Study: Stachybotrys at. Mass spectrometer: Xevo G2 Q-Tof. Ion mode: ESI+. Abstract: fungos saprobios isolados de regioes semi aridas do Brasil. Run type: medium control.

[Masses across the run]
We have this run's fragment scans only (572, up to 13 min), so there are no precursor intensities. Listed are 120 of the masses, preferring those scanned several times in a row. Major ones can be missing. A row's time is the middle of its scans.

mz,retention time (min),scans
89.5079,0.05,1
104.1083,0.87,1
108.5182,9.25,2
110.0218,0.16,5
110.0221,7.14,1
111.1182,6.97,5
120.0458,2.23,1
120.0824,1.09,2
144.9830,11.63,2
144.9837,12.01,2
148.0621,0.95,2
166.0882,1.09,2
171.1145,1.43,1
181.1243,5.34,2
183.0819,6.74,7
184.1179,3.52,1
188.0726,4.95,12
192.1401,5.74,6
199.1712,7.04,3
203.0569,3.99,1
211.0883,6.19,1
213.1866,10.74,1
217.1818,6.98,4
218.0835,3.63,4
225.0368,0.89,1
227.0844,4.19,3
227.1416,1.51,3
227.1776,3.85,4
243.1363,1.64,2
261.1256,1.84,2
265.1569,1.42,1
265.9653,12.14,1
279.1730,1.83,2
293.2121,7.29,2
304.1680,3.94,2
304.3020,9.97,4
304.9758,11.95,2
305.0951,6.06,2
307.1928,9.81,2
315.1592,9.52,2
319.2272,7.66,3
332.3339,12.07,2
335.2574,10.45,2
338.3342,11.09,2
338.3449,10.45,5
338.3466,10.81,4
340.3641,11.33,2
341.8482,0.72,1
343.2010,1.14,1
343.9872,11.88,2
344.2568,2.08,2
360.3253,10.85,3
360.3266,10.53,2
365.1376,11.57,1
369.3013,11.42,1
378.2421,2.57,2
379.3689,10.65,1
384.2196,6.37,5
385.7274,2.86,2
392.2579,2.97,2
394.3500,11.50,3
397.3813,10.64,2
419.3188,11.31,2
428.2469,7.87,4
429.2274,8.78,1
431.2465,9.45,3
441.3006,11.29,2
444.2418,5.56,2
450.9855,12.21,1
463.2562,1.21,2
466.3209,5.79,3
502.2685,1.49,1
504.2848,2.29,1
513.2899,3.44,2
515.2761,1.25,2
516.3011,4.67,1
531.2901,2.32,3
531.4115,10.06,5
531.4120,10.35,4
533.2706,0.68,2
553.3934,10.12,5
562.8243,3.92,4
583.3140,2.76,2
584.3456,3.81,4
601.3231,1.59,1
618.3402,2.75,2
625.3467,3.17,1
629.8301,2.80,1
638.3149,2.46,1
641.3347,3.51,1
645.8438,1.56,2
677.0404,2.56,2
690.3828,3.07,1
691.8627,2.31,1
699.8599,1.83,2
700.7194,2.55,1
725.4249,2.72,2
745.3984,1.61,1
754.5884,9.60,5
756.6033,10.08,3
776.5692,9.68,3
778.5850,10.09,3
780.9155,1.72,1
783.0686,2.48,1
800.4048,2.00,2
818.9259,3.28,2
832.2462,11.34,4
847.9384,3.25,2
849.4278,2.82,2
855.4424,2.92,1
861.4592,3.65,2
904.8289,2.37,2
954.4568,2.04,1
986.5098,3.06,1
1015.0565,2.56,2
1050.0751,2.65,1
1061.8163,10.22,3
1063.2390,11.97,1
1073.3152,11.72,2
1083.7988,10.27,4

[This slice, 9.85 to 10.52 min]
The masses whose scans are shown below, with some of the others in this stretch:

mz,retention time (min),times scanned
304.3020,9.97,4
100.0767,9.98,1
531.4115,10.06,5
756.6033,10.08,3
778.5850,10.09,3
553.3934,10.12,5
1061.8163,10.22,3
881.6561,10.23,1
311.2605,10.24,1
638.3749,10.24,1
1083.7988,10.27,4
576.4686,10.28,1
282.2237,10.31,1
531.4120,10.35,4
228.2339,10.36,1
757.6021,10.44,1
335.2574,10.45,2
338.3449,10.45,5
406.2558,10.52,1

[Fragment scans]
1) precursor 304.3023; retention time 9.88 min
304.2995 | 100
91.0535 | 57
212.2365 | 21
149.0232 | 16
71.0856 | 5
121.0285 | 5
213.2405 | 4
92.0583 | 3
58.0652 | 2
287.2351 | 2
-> Composition C21H38N+; not identified further. Class: Benzene and substituted derivatives.
Annotated peaks: m/z 304.2995 C21H38N+ (precursor); m/z 212.2365 C14H30N+ (C7H8 lost); m/z 91.0535 C7H7+; m/z 71.0856 C5H11+; m/z 58.0652 C3H8N+

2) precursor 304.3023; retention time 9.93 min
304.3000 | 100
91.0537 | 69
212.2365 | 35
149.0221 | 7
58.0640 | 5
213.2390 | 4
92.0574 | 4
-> [M]+ of C21H38N: Benzododecinium, CCCCCCCCCCCC[N+](C)(C)Cc1ccccc1, or an isomer much like it.
Annotated peaks: m/z 304.3000 C21H38N+ (precursor); m/z 212.2365 C14H30N+ (C7H8 lost); m/z 91.0537 C7H7+; m/z 58.0640 C3H8N+

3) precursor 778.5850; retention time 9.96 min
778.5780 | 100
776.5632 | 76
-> Composition C43H81NNaO9+; not identified further. This ion alone may not settle the call.

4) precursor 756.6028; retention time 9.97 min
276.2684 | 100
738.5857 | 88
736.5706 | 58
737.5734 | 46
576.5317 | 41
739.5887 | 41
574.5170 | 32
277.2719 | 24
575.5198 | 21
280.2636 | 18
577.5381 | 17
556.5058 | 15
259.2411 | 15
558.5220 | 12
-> Ion C43H82NO9+, likely [M+H]+ of C43H81NO9; structure open. Class: Sphingolipids.
Annotated peaks: m/z 738.5857 C43H80NO8+ (H2O lost); m/z 737.5734 C43H79NO8+•; m/z 576.5317 C37H70NO3+ (C6H12O6 lost); m/z 574.5170 C37H68NO3+ (C6H14O6 lost); m/z 558.5220 C37H68NO2+ (C6H14O7 lost); m/z 280.2636 C18H34NO+; m/z 276.2684 C19H34N+; m/z 259.2411 C19H31+

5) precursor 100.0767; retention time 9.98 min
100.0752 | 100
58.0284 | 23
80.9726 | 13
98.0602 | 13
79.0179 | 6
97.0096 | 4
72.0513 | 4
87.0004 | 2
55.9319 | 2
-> Ion C5H10NO+, likely [M+H]+ of C5H9NO; structure open.

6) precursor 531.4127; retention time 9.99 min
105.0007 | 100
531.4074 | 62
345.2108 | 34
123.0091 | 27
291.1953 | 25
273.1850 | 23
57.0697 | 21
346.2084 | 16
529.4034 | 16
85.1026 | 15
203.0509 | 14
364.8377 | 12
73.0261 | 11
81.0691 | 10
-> Ion C30H59O5S+, likely [M+H]+ of C30H58O5S; structure open. Class: Carboxylic acids and derivatives. This scan alone may not settle the call.
Annotated peaks: m/z 531.4074 C30H59O5S+ (precursor); m/z 291.1953 C18H27O3+; m/z 273.1850 C18H25O2+; m/z 105.0007 C3H5O2S+; m/z 81.0691 C6H9+; m/z 57.0697 C4H9+
Chance of each structure for C30H58O5S [M+H]+: Didodecyl 3,3'-sulphinylbispropionate, CCCCCCCCCCCCOC(=O)CC[S+]([O-])CCC(=O)OCCCCCCCCCCCC: 19%; CCCCCCCCCCCCOC(=O)CCSCCC(=O)OCCCCCCC(O)CCCCC: 10%; none of these: 71%

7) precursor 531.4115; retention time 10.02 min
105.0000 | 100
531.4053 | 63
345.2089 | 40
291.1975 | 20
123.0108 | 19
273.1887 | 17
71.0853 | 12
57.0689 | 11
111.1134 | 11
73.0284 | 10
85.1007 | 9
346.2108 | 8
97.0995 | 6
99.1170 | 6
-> [M+H]+ of C30H58O5S; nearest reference CCCCCCCCCCCCOC(=O)CCSCCC(=O)OCCCCCCC(O)CCCCC, or a close isomer. Branching and double-bond position are not determined by this spectrum.
Annotated peaks: m/z 531.4053 C30H59O5S+ (precursor); m/z 345.2089 C18H33O4S+ (C12H26O lost); m/z 291.1975 C15H31O3S+; m/z 273.1887 C15H29O2S+; m/z 123.0108 C3H7O3S+; m/z 105.0000 C3H5O2S+; m/z 99.1170 C7H15+; m/z 85.1007 C6H13+; m/z 73.0284 C3H5O2+; m/z 71.0853 C5H11+

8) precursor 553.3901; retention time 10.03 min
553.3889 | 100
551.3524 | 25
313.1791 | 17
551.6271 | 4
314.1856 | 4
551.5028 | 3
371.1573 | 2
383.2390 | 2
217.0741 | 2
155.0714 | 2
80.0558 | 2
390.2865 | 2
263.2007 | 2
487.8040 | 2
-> Appears at about the same time as scan 7, and the two masses fit one molecule, C30H58O5S, as [M+H]+ there and [M+Na]+ here. Without that clue: Formula: undetermined. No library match.

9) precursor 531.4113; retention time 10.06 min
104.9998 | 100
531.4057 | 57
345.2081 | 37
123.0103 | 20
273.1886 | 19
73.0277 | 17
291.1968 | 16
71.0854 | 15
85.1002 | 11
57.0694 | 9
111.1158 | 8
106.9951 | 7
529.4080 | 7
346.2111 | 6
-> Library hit: CCCCCCCCCCCCOC(=O)CCSCCC(=O)OCCCCCCC(O)CCCCC; C30H58O5S; [M+H]+. The spectrum does not place double bonds or branches.
Annotated peaks: m/z 531.4057 C30H59O5S+ (precursor); m/z 345.2081 C18H33O4S+ (C12H26O lost); m/z 291.1968 C15H31O3S+; m/z 273.1886 C15H29O2S+; m/z 123.0103 C3H7O3S+; m/z 111.1158 C8H15+; m/z 104.9998 C3H5O2S+; m/z 85.1002 C6H13+; m/z 73.0277 C3H5O2+; m/z 71.0854 C5H11+

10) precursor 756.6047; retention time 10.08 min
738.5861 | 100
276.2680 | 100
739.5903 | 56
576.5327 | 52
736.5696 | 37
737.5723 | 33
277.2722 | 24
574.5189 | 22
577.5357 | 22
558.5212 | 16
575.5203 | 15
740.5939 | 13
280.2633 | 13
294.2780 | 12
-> Ion C43H82NO9+, likely [M+H]+ of C43H81NO9; structure open.
Annotated peaks: m/z 739.5903 C43H81NO8+•; m/z 738.5861 C43H80NO8+ (H2O lost); m/z 737.5723 C43H79NO8+•; m/z 576.5327 C37H70NO3+ (C6H12O6 lost); m/z 574.5189 C37H68NO3+ (C6H14O6 lost); m/z 558.5212 C37H68NO2+ (C6H14O7 lost); m/z 294.2780 C19H36NO+; m/z 280.2633 C18H34NO+; m/z 276.2680 C19H34N+

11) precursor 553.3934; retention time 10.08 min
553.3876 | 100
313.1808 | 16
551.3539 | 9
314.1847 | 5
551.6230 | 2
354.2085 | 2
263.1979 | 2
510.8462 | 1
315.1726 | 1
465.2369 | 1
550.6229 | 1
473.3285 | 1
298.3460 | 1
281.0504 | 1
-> Elutes with scan 9, and together they fit one molecule, C30H58O5S, as [M+H]+ there and [M+Na]+ here. So this ion is probably C30H58NaO5S+.

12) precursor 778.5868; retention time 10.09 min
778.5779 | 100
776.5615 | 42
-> Appears at about the same time as scan 4, and together they fit one molecule, C43H81NO9, as [M+H]+ there and [M+Na]+ here. So this ion is probably C43H81NNaO9+.

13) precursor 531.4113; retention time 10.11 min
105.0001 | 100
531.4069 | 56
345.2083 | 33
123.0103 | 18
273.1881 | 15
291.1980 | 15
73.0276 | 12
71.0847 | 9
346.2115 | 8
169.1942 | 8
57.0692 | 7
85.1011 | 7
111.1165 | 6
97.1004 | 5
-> C30H58O5S, [M+H]+, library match (level 2). SMILES CCCCCCCCCCCCOC(=O)CCSCCC(=O)OCCCCCCC(O)CCCCC Branching and double-bond position are not determined by this spectrum.
Annotated peaks: m/z 531.4069 C30H59O5S+ (precursor); m/z 345.2083 C18H33O4S+ (C12H26O lost); m/z 291.1980 C15H31O3S+; m/z 273.1881 C15H29O2S+; m/z 169.1942 C12H25+; m/z 123.0103 C3H7O3S+; m/z 111.1165 C8H15+; m/z 105.0001 C3H5O2S+; m/z 97.1004 C7H13+; m/z 85.1011 C6H13+; m/z 73.0276 C3H5O2+; m/z 71.0847 C5H11+

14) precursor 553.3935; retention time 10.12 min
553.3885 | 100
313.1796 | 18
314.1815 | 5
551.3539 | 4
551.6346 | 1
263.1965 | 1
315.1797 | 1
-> Appears at about the same time as scan 9, and the two masses fit one molecule, C30H58O5S, as [M+H]+ there and [M+Na]+ here. The ion is then C30H58NaO5S+.
Annotated peaks: m/z 553.3885 C30H58NaO5S+ (precursor); m/z 313.1796 C15H30NaO3S+; m/z 263.1965 C15H28NaO2+
Chance of each structure for C30H58O5S [M+Na]+: Didodecyl 3,3'-sulphinylbispropionate, CCCCCCCCCCCCOC(=O)CC[S+]([O-])CCC(=O)OCCCCCCCCCCCC: 37%; none of these: 63%

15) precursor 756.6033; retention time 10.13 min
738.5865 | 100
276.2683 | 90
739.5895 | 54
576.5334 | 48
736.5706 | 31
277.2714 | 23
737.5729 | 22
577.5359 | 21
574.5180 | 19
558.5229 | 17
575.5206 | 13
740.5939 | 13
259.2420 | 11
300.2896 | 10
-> Ion C43H82NO9+, likely [M+H]+ of C43H81NO9; structure open.
Annotated peaks: m/z 739.5895 C43H81NO8+•; m/z 738.5865 C43H80NO8+ (H2O lost); m/z 737.5729 C43H79NO8+•; m/z 576.5334 C37H70NO3+ (C6H12O6 lost); m/z 575.5206 C34H71O6+ (C9H11NO3 lost); m/z 574.5180 C37H68NO3+ (C6H14O6 lost); m/z 558.5229 C37H68NO2+ (C6H14O7 lost); m/z 300.2896 C18H38NO2+; m/z 276.2683 C19H34N+; m/z 259.2420 C19H31+

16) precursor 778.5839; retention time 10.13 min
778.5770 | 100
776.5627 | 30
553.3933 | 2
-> Elutes with scan 4, and together they fit one molecule, C43H81NO9, as [M+H]+ there and [M+Na]+ here. So this ion is probably C43H81NNaO9+.

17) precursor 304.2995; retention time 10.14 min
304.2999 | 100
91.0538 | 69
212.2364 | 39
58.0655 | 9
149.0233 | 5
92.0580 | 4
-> Fragments with one fitting formula: 91.0538 C7H7+, 58.0655 C3H8N+. Often a marker: 91.0538 (benzyl or tropylium); isomers are possible. Formula candidates: C16H38N3O2+ 0.14. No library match.

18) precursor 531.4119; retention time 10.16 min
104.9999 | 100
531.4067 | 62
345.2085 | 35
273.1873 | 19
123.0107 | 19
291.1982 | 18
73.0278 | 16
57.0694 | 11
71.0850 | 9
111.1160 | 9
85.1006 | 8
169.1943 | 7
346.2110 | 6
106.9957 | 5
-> Level 2: C30H58O5S | [M+H]+ | O(CCCCCCC(O)CCCCC)C(=O)CCSCCC(=O)OCCCCCCCCCCCC Chain isomers are possible.
Annotated peaks: m/z 531.4067 C30H59O5S+ (precursor); m/z 345.2085 C18H33O4S+ (C12H26O lost); m/z 291.1982 C15H31O3S+; m/z 273.1873 C15H29O2S+; m/z 169.1943 C12H25+; m/z 123.0107 C3H7O3S+; m/z 111.1160 C8H15+; m/z 104.9999 C3H5O2S+; m/z 85.1006 C6H13+; m/z 73.0278 C3H5O2+; m/z 71.0850 C5H11+

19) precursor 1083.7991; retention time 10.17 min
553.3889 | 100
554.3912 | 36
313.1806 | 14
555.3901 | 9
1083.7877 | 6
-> Composition C60H116NaO10S2+; not identified further. This ion alone may not settle the call. Some main peaks are unassigned, so the spectrum may be mixed.

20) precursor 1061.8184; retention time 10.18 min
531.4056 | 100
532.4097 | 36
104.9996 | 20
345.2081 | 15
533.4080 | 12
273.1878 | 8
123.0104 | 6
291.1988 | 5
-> Ion formula probably C60H117O10S2+. Some main peaks are unassigned, so the spectrum may be mixed.

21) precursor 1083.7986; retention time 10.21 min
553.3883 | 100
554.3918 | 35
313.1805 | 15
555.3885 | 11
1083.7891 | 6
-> Ion formula probably C60H116NaO10S2+. This ion alone may not settle the call. Some main peaks are unassigned, so the spectrum may be mixed.

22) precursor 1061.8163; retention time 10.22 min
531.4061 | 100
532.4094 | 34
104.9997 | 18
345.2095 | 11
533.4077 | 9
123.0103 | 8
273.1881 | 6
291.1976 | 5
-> Ion formula probably C60H117O10S2+. Some main peaks are unassigned, so the spectrum may be mixed.

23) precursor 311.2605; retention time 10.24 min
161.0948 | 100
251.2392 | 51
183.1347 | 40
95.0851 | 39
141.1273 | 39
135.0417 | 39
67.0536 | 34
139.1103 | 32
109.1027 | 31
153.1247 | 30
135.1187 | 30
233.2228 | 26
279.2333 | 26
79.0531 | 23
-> Composition C19H35O3+; not identified further. Some main peaks are unassigned, so the spectrum may be mixed.

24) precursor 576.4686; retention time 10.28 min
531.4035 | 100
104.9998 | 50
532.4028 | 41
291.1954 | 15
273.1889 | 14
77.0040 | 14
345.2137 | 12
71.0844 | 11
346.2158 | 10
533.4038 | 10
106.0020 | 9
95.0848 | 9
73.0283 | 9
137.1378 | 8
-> Ion formula probably C32H66NO5S+. This spectrum alone may not be enough to confirm it.
Annotated peaks: m/z 532.4028 C29H58NO5S+ (C3H8 lost); m/z 531.4035 C30H59O5S+ (C2H7N lost); m/z 291.1954 C18H27O3+; m/z 273.1889 C15H29O2S+; m/z 104.9998 C3H5O2S+; m/z 95.0848 C7H11+; m/z 73.0283 C3H5O2+; m/z 71.0844 C5H11+

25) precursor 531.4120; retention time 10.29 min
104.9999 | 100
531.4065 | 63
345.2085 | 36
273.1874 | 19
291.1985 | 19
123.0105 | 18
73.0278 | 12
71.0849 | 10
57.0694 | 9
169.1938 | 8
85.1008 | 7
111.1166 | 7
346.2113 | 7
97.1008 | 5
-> [M+H]+ of C30H58O5S; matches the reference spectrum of CCCCCCCCCCCCOC(=O)CCSCCC(=O)OCCCCCCC(O)CCCCC. Chain isomers are possible.
Annotated peaks: m/z 531.4065 C30H59O5S+ (precursor); m/z 345.2085 C18H33O4S+ (C12H26O lost); m/z 291.1985 C15H31O3S+; m/z 273.1874 C15H29O2S+; m/z 169.1938 C12H25+; m/z 123.0105 C3H7O3S+; m/z 111.1166 C8H15+; m/z 104.9999 C3H5O2S+; m/z 97.1008 C7H13+; m/z 85.1008 C6H13+; m/z 73.0278 C3H5O2+; m/z 71.0849 C5H11+

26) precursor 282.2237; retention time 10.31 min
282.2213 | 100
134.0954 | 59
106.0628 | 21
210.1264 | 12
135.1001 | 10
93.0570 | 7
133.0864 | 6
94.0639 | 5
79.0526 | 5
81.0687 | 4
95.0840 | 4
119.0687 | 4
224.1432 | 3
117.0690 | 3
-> [M+H]+ of C20H27N; probably DBDPA, CC(C)(C)c1ccc(Nc2ccc(C(C)(C)C)cc2)cc1 or a near isomer.
Annotated peaks: m/z 282.2213 C20H28N+ (precursor); m/z 224.1432 C16H18N+ (C4H10 lost); m/z 210.1264 C15H16N+ (C5H12 lost); m/z 134.0954 C9H12N+ (C11H16 lost); m/z 117.0690 C9H9+ (C11H19N lost); m/z 95.0840 C7H11+ (C13H17N lost); m/z 94.0639 C6H8N+ (C14H20 lost); m/z 93.0570 C6H7N+•; m/z 81.0687 C6H9+
Chance of each structure for C20H27N [M+H]+: DBDPA, CC(C)(C)c1ccc(Nc2ccc(C(C)(C)C)cc2)cc1: 45%; N-phenyl-4-(2,4,4-trimethylpentan-2-yl)aniline, CC(C)(C)CC(C)(C)c1ccc(Nc2ccccc2)cc1: 20%; none of these: 35%

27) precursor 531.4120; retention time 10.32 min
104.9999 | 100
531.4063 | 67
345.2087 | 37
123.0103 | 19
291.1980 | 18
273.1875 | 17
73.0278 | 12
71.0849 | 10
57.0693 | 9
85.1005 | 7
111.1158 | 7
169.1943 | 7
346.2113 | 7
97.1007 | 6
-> [M+H]+ of C30H58O5S; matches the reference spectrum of CCCCCCCCCCCCOC(=O)CCSCCC(=O)OCCCCCCC(O)CCCCC. Chain isomers are possible.
Annotated peaks: m/z 531.4063 C30H59O5S+ (precursor); m/z 345.2087 C18H33O4S+ (C12H26O lost); m/z 291.1980 C15H31O3S+; m/z 273.1875 C15H29O2S+; m/z 169.1943 C12H25+; m/z 123.0103 C3H7O3S+; m/z 111.1158 C8H15+; m/z 104.9999 C3H5O2S+; m/z 97.1007 C7H13+; m/z 85.1005 C6H13+; m/z 73.0278 C3H5O2+; m/z 71.0849 C5H11+

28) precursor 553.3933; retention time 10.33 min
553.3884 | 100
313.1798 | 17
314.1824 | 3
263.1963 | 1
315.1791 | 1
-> This mass peaks at the same time as that of scan 9, and together they fit one molecule, C30H58O5S, as [M+H]+ there and [M+Na]+ here. That would make the ion C30H58NaO5S+.
Annotated peaks: m/z 553.3884 C30H58NaO5S+ (precursor); m/z 263.1963 C15H28NaO2+
Chance of each structure for C30H58O5S [M+Na]+: Didodecyl 3,3'-sulphinylbispropionate, CCCCCCCCCCCCOC(=O)CC[S+]([O-])CCC(=O)OCCCCCCCCCCCC: 37%; none of these: 63%

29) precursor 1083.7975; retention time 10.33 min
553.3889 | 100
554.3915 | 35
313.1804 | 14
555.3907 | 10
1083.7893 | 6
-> Comes out with scan 25, and together they fit one molecule, C30H58O5S, as [M+H]+ there and [2M+Na]+ here. That would make the ion C60H116NaO10S2+.

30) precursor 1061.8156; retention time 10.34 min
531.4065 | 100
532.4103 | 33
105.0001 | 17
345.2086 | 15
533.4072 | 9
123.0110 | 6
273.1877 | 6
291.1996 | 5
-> Ion formula probably C60H117O10S2+. Some main peaks are unassigned, so the spectrum may be mixed.

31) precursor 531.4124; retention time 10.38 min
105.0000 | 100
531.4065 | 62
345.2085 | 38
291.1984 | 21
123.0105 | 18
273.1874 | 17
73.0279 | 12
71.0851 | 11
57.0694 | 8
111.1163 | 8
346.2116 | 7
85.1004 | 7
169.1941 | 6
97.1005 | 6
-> C30H58O5S, [M+H]+, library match (level 2). SMILES CCCCCCCCCCCCOC(=O)CCSCCC(=O)OCCCCCCC(O)CCCCC Chain isomers are possible.
Annotated peaks: m/z 531.4065 C30H59O5S+ (precursor); m/z 345.2085 C18H33O4S+ (C12H26O lost); m/z 291.1984 C15H31O3S+; m/z 273.1874 C15H29O2S+; m/z 169.1941 C12H25+; m/z 123.0105 C3H7O3S+; m/z 111.1163 C8H15+; m/z 105.0000 C3H5O2S+; m/z 97.1005 C7H13+; m/z 85.1004 C6H13+; m/z 73.0279 C3H5O2+; m/z 71.0851 C5H11+

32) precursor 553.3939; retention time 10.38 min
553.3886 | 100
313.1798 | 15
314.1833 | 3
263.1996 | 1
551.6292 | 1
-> This mass peaks at the same time as that of scan 9, and the two masses fit one molecule, C30H58O5S, as [M+H]+ there and [M+Na]+ here. The ion is then C30H58NaO5S+.
Annotated peaks: m/z 553.3886 C30H58NaO5S+ (precursor); m/z 263.1996 C17H27O2+
Chance of each structure for C30H58O5S [M+Na]+: Didodecyl 3,3'-sulphinylbispropionate, CCCCCCCCCCCCOC(=O)CC[S+]([O-])CCC(=O)OCCCCCCCCCCCC: 37%; none of these: 63%

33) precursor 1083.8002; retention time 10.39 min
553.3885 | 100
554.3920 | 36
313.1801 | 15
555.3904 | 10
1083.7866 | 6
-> Comes out with scan 25, and together they fit one molecule, C30H58O5S, as [M+H]+ there and [2M+Na]+ here. That would make the ion C60H116NaO10S2+.

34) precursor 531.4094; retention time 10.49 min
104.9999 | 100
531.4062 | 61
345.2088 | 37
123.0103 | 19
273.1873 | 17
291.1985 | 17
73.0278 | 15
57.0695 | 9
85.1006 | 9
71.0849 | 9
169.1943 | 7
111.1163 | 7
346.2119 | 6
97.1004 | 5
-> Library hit: CCCCCCCCCCCCOC(=O)CCSCCC(=O)OCCCCCCC(O)CCCCC; C30H58O5S; [M+H]+. Chain isomers are possible.
Annotated peaks: m/z 531.4062 C30H59O5S+ (precursor); m/z 345.2088 C18H33O4S+ (C12H26O lost); m/z 291.1985 C15H31O3S+; m/z 273.1873 C15H29O2S+; m/z 169.1943 C12H25+; m/z 123.0103 C3H7O3S+; m/z 111.1163 C8H15+; m/z 104.9999 C3H5O2S+; m/z 97.1004 C7H13+; m/z 85.1006 C6H13+; m/z 73.0278 C3H5O2+; m/z 71.0849 C5H11+

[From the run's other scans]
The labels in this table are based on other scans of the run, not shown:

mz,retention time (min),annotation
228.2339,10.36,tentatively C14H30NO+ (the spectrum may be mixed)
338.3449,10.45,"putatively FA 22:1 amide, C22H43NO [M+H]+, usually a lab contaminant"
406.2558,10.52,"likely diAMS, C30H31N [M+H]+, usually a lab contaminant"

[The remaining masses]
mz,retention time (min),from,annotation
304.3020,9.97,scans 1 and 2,"Benzododecinium or an isomer, C21H38N [M]+, usually a lab contaminant"
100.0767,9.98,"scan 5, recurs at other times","probably C5H9NO [M+H]+ (perhaps background, or a peak's tail)"
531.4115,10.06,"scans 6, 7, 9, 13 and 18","putatively CCCCCCCCCCCCOC(=O)CCSCCC(=O)OCCCCCCC(O)CCCCC or an isomer, C30H58O5S [M+H]+, usually a lab contaminant"
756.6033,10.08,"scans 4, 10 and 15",probably C43H81NO9 [M+H]+
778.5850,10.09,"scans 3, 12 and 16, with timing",probably [M+Na]+ of the molecule that gives 756.6033 (C43H81NO9)
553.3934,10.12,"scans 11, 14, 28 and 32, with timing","probably [M+Na]+ of the molecule that gives 531.4115 (putatively CCCCCCCCCCCCOC(=O)CCSCCC(=O)OCCCCCCC(O)CCCCC or an isomer), usually a lab contaminant"
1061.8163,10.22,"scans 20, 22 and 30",tentatively C60H117O10S2+ (the spectrum may be mixed)
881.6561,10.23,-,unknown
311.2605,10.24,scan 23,probably C19H35O3+ (the spectrum may be mixed)
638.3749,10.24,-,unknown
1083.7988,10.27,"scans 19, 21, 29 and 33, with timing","probably [2M+Na]+ of the molecule that gives 531.4120 (putatively CCCCCCCCCCCCOC(=O)CCSCCC(=O)OCCCCCCC(O)CCCCC or an isomer), usually a lab contaminant"
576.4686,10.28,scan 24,tentatively C32H66NO5S+
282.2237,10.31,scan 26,"likely DBDPA or an isomer, C20H27N [M+H]+, usually a lab contaminant"
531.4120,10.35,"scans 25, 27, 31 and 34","putatively CCCCCCCCCCCCOC(=O)CCSCCC(=O)OCCCCCCC(O)CCCCC or an isomer, C30H58O5S [M+H]+, usually a lab contaminant"
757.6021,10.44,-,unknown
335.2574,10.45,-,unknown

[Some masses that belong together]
- At 10.06 min, 2 masses probably come from one molecule, putatively CCCCCCCCCCCCOC(=O)CCSCCC(=O)OCCCCCCC(O)CCCCC or an isomer (C30H58O5S), usually a lab contaminant: 531.4115 [M+H]+ and 553.3934 [M+Na]+.
- At 10.08 min, 2 masses probably come from one molecule, C43H81NO9: 756.6033 [M+H]+ and 778.5850 [M+Na]+.
- At 10.35 min, 2 masses probably come from one molecule, putatively CCCCCCCCCCCCOC(=O)CCSCCC(=O)OCCCCCCC(O)CCCCC or an isomer (C30H58O5S), usually a lab contaminant: 531.4120 [M+H]+ and 1083.7988 [2M+Na]+.